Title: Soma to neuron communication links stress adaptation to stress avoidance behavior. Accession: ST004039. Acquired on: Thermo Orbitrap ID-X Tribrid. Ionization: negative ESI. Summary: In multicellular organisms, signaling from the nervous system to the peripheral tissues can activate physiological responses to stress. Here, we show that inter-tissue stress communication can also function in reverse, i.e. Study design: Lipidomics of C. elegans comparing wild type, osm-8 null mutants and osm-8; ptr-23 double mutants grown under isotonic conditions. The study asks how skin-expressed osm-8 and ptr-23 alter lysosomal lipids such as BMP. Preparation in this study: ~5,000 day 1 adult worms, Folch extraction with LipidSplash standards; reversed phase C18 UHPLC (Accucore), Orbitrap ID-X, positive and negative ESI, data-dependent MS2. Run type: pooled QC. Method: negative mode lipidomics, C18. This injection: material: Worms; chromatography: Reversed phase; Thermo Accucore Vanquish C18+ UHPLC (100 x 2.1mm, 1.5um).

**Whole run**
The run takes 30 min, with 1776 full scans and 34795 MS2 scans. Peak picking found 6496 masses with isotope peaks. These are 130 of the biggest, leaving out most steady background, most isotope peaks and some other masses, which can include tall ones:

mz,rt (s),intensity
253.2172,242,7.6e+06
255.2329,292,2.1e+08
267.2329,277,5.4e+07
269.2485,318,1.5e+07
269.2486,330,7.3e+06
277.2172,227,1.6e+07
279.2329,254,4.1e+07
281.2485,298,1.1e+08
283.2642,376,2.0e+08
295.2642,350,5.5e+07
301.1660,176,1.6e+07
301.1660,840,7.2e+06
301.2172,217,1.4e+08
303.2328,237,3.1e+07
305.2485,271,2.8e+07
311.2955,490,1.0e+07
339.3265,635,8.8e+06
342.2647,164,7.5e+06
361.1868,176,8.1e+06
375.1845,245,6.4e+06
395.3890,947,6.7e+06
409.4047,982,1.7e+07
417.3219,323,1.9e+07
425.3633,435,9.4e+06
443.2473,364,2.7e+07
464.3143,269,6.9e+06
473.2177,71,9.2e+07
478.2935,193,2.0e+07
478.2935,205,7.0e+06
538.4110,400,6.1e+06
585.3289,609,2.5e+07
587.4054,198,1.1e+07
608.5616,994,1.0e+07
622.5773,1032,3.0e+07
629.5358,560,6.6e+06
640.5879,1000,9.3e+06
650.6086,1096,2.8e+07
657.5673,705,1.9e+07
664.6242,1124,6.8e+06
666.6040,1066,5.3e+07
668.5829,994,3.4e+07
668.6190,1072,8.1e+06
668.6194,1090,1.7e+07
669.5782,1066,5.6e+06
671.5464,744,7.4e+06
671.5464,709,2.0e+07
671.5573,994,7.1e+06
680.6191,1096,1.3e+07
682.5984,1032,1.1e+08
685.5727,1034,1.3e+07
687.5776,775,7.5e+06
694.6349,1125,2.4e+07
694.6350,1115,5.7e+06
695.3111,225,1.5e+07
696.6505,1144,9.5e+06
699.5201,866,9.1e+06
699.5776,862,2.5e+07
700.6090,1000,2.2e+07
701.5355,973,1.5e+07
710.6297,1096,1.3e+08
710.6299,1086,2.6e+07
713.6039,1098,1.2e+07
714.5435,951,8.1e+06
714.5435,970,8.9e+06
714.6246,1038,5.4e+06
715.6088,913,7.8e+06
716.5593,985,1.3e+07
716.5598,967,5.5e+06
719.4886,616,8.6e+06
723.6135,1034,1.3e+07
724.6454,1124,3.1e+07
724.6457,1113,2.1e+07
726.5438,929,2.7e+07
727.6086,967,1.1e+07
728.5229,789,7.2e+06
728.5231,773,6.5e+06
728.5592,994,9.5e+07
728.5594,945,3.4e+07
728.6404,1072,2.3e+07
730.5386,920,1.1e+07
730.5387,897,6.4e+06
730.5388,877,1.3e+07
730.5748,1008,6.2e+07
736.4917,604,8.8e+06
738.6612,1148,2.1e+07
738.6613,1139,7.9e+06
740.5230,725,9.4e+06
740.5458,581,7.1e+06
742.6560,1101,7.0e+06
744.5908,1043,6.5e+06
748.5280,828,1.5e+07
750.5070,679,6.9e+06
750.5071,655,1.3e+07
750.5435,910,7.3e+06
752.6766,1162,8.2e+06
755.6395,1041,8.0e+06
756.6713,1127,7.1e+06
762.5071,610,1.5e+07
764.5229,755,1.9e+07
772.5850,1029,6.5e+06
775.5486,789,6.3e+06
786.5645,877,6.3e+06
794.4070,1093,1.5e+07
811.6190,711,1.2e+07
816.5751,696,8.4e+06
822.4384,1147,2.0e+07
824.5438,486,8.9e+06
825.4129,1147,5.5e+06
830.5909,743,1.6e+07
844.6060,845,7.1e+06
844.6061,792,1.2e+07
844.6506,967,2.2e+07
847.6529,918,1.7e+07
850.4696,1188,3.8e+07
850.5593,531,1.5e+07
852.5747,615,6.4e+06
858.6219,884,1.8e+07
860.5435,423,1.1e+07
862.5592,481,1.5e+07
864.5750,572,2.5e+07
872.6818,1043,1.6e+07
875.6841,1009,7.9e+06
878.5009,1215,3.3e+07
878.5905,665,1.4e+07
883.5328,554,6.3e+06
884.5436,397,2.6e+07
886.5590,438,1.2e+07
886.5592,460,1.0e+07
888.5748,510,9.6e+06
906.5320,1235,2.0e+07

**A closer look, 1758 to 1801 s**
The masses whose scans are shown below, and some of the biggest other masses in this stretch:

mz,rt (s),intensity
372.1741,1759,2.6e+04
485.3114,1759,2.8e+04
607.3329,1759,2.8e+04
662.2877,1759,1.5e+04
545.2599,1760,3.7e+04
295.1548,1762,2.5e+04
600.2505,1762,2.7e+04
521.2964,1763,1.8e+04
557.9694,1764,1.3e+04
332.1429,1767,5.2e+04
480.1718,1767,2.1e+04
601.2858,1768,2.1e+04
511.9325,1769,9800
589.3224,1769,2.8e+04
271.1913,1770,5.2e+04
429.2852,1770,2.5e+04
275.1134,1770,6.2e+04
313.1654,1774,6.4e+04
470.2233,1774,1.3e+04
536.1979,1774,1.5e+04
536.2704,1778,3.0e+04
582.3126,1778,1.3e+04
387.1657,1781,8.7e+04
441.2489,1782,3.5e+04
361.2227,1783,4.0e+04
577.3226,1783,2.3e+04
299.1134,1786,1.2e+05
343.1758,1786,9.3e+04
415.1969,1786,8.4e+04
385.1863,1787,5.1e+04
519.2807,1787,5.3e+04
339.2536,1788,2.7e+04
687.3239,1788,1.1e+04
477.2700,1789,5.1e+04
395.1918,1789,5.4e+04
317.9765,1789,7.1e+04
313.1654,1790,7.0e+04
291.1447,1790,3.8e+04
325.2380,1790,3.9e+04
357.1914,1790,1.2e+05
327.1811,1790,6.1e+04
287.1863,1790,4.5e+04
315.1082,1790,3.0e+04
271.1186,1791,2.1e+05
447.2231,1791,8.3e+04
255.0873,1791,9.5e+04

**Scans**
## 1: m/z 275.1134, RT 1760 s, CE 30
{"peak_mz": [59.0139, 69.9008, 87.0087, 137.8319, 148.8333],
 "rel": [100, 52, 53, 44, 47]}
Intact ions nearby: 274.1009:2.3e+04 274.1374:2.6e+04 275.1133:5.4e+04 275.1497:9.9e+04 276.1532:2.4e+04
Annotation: Assigned ions: 87.0087 C3H3O3-, 59.0139 C2H3O2-. Ion formula C12H19O7-; adduct and structure open.

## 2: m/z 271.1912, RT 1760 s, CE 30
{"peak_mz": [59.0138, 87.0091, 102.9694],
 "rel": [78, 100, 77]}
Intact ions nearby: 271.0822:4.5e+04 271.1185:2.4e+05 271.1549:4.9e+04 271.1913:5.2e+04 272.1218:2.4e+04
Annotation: Assigned product ions: 87.0091 C3H3O3-, 59.0138 C2H3O2-. Ion formula C15H27O4-; adduct and structure open.

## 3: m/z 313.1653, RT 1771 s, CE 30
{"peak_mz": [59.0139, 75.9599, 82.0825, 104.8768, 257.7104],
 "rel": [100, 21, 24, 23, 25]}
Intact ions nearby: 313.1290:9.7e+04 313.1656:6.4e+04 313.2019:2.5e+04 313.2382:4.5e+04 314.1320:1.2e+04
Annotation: Ion formula C16H25O6-; adduct and structure open.

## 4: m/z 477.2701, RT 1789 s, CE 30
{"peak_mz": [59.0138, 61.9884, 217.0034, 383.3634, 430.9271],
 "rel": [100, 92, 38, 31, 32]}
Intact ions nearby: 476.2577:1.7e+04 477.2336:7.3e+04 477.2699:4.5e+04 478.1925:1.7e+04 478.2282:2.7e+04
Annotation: Tentative composition C23H41O10-. Another ion of the same compound would help confirm this. Much of the strong signal is not assigned to this ion. The spectrum may be mixed.

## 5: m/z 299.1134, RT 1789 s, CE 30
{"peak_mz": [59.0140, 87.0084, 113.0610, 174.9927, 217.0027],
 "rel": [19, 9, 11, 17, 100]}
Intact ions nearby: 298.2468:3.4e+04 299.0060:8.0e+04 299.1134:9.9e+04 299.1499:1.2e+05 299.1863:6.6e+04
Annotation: Tentative composition C14H19O7-. Another ion of the same compound would help confirm this. Much of the strong signal is not assigned to this ion. The spectrum may be mixed.

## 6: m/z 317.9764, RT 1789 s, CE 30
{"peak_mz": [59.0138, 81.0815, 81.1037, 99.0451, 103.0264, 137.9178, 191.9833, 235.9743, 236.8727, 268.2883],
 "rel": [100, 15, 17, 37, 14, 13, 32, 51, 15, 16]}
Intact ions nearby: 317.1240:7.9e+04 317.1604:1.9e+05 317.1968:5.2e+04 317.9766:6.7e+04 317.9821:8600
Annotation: Not annotated. The spectrum may be mixed.

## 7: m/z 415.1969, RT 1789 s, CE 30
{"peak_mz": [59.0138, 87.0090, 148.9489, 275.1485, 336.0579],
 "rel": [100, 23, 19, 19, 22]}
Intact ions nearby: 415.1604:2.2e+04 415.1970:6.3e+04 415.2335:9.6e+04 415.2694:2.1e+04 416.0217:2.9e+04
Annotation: Fragments: 87.0090 C3H3O3-, 59.0138 C2H3O2-. Tentative composition C20H31O9-. The spectrum may be mixed.

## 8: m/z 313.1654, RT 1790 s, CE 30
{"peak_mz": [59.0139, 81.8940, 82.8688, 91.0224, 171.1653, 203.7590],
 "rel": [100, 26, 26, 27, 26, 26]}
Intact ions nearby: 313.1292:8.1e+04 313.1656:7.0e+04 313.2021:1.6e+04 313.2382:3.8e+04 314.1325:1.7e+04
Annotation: Tentative composition C16H25O6-. This scan alone may not settle the call. The spectrum may be mixed.

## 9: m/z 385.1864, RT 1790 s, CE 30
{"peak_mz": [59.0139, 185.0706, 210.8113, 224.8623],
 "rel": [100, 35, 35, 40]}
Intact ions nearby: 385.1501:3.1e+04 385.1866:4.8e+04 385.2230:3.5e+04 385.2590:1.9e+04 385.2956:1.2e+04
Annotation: Tentative composition C19H29O8-. The spectrum may be mixed.

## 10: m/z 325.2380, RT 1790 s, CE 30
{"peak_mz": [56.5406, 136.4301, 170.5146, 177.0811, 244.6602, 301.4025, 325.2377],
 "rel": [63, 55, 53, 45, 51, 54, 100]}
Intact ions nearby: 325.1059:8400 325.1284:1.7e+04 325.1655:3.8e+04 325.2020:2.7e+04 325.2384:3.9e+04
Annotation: Ion formula C19H33O4-; adduct and structure open. Another ion of the same compound would help confirm this. Much of the strong signal is not assigned to this ion. The spectrum may be mixed.

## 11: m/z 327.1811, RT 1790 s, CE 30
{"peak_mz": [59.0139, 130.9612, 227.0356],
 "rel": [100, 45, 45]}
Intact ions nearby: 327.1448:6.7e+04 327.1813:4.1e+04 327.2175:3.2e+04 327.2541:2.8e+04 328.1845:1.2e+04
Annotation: Tentative composition C17H27O6-. The spectrum may be mixed.

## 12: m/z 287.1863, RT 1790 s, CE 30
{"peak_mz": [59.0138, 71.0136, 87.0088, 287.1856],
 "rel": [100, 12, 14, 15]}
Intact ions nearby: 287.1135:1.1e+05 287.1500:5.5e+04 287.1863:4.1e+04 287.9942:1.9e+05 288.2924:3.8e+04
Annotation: Fragments: 87.0088 C3H3O3-, 71.0136 C3H3O2-, 59.0138 C2H3O2-. Ion formula C15H27O5-; adduct and structure open. The spectrum may be mixed.
Ranked candidates:
0.25 CC1CCC(C(C)C)C2(C1)OCC(CO)O2 as [M+CH3COO]-
0.04 CCCCCCC=CCOC1COC(C(O)CO)C1O as [M-H]-
0.71 something else

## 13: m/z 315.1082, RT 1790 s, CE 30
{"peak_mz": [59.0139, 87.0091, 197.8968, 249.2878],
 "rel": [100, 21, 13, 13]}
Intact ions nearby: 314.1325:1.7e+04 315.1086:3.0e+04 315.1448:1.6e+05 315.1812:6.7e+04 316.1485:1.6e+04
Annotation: Assigned ions: 87.0091 C3H3O3-, 59.0139 C2H3O2-. Ion formula C14H19O8-; adduct and structure open.

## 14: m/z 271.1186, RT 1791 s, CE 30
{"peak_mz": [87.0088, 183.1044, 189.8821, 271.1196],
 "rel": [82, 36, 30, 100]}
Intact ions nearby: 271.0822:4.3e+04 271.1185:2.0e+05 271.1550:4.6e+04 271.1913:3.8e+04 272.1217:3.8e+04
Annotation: Tentative composition C13H19O6-.

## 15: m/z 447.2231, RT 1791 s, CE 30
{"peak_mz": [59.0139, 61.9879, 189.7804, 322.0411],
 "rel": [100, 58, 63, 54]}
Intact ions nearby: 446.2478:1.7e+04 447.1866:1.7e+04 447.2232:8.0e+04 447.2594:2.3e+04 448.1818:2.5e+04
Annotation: Tentative composition C21H35O10-. Much of the strong signal is not assigned to this ion.

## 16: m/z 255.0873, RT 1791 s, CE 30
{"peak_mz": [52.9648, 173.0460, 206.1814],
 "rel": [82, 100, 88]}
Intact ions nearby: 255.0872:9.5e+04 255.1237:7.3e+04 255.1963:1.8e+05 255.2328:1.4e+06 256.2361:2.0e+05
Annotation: Ion formula C12H15O6-; adduct and structure open. This scan alone may not settle the call. The spectrum may be mixed.

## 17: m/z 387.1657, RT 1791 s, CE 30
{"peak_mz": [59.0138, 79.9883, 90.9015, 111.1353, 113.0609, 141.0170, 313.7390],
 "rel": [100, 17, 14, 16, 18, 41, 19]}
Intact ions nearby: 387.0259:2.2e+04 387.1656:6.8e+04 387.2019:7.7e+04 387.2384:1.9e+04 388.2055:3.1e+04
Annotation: Ion formula C18H27O9-; adduct and structure open. This scan alone may not settle the call. The spectrum may be mixed.

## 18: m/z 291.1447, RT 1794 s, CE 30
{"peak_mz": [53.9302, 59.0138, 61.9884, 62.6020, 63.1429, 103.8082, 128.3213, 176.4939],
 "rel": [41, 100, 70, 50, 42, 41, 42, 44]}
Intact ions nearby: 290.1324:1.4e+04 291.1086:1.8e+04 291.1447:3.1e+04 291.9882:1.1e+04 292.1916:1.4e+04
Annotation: Tentative composition C13H23O7-. Much of the strong signal is not assigned to this ion.

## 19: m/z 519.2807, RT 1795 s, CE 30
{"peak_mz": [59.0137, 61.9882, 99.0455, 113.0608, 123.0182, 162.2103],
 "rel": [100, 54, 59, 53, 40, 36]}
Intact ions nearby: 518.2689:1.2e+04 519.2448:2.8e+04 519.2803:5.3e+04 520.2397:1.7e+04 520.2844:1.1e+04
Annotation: Tentative composition C25H43O11-. Another ion of the same compound would help confirm this.

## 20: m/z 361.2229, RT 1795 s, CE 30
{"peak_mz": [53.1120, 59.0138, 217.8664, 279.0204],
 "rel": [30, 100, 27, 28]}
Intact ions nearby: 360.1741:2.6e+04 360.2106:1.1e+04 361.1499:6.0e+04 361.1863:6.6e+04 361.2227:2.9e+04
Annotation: Ion formula C18H33O7-; adduct and structure open. The spectrum may be mixed.

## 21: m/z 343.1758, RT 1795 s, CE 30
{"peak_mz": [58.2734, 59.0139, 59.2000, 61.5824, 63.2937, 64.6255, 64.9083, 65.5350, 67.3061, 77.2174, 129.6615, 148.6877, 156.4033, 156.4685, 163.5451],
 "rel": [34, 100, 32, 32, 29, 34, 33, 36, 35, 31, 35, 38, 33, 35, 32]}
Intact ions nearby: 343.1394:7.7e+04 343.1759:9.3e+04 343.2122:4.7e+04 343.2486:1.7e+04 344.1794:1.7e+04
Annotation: Ion formula C17H27O7-; adduct and structure open. This scan alone may not settle the call. Much of the strong signal is not assigned to this ion. The spectrum may be mixed.

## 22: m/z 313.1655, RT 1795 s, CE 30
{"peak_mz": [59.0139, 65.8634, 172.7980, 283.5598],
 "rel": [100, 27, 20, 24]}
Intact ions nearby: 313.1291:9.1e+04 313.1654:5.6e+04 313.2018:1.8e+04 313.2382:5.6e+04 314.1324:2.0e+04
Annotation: Ion formula C16H25O6-; adduct and structure open. This scan alone may not settle the call. The spectrum may be mixed.

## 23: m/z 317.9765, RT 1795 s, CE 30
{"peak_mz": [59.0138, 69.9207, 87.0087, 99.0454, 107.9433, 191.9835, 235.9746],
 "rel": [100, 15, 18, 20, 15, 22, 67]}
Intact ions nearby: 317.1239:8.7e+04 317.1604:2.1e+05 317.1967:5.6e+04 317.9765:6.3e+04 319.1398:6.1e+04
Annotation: Unknown. The spectrum may be mixed.

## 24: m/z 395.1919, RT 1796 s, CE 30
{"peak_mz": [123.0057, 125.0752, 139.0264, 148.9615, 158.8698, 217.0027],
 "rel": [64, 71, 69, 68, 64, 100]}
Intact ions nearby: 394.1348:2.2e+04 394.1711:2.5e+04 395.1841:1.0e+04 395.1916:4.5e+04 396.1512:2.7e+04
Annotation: Tentative composition C17H31O10-. Another ion of the same compound would help confirm this. Much of the strong signal is not assigned to this ion. The spectrum may be mixed.

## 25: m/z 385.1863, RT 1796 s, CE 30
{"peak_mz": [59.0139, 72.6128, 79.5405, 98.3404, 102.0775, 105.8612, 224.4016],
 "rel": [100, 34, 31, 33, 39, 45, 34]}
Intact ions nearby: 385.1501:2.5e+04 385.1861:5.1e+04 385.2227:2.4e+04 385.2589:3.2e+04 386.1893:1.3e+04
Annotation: Tentative composition C19H29O8-. Much of the strong signal is not assigned to this ion. The spectrum may be mixed.

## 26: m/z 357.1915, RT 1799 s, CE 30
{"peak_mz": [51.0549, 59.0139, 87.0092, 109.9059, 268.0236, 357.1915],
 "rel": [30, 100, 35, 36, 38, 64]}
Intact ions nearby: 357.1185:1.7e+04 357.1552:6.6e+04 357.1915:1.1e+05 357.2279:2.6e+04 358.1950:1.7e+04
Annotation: Peaks explained: 87.0092 C3H3O3-, 59.0139 C2H3O2-. Tentative composition C18H29O7-. The spectrum may be mixed.

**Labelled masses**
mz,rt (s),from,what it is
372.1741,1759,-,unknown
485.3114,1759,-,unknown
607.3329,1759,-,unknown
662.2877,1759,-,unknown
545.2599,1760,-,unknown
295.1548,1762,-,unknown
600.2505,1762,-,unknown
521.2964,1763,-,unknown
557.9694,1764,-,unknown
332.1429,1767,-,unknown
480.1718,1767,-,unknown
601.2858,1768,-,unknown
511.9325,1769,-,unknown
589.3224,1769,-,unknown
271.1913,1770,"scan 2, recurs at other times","C15H27O4- (perhaps background, or a peak's tail)"
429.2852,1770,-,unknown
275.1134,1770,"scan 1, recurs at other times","C12H19O7- (perhaps background, or a peak's tail)"
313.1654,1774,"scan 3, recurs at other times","C16H25O6- (perhaps background, or a peak's tail)"
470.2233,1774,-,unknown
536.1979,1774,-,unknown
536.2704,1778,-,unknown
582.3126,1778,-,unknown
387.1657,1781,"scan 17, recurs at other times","probably C18H27O9- (the spectrum may be mixed) (perhaps background, or a peak's tail)"
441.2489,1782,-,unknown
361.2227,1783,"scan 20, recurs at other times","C18H33O7- (the spectrum may be mixed) (perhaps background, or a peak's tail)"
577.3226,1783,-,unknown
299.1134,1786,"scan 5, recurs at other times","tentatively C14H19O7- (the spectrum may be mixed) (perhaps background, or a peak's tail)"
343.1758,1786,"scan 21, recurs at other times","probably C17H27O7- (the spectrum may be mixed) (perhaps background, or a peak's tail)"
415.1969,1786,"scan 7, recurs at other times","tentatively C20H31O9- (the spectrum may be mixed) (perhaps background, or a peak's tail)"
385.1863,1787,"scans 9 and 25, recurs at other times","tentatively C19H29O8- (the spectrum may be mixed) (perhaps background, or a peak's tail)"
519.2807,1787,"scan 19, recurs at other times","tentatively C25H43O11- (perhaps background, or a peak's tail)"
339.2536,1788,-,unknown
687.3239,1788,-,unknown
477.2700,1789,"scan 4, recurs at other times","tentatively C23H41O10- (the spectrum may be mixed) (perhaps background, or a peak's tail)"
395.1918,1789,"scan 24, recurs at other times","tentatively C17H31O10- (the spectrum may be mixed) (perhaps background, or a peak's tail)"
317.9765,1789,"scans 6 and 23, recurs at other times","unknown (perhaps background, or a peak's tail)"
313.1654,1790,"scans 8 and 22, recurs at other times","tentatively C16H25O6- (the spectrum may be mixed) (perhaps background, or a peak's tail)"
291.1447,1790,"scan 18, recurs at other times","tentatively C13H23O7- (the spectrum may be mixed) (perhaps background, or a peak's tail)"
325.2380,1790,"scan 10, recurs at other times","probably C19H33O4- (the spectrum may be mixed) (perhaps background, or a peak's tail)"
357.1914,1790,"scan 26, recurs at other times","tentatively C18H29O7- (the spectrum may be mixed) (perhaps background, or a peak's tail)"
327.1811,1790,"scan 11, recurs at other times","tentatively C17H27O6- (the spectrum may be mixed) (perhaps background, or a peak's tail)"
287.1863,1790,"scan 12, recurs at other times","C15H27O5- (the spectrum may be mixed) (perhaps background, or a peak's tail)"
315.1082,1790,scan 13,C14H19O8-
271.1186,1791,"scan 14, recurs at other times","tentatively C13H19O6- (perhaps background, or a peak's tail)"
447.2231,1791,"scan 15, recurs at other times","tentatively C21H35O10- (the spectrum may be mixed) (perhaps background, or a peak's tail)"
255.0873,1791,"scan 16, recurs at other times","probably C12H15O6- (the spectrum may be mixed) (perhaps background, or a peak's tail)"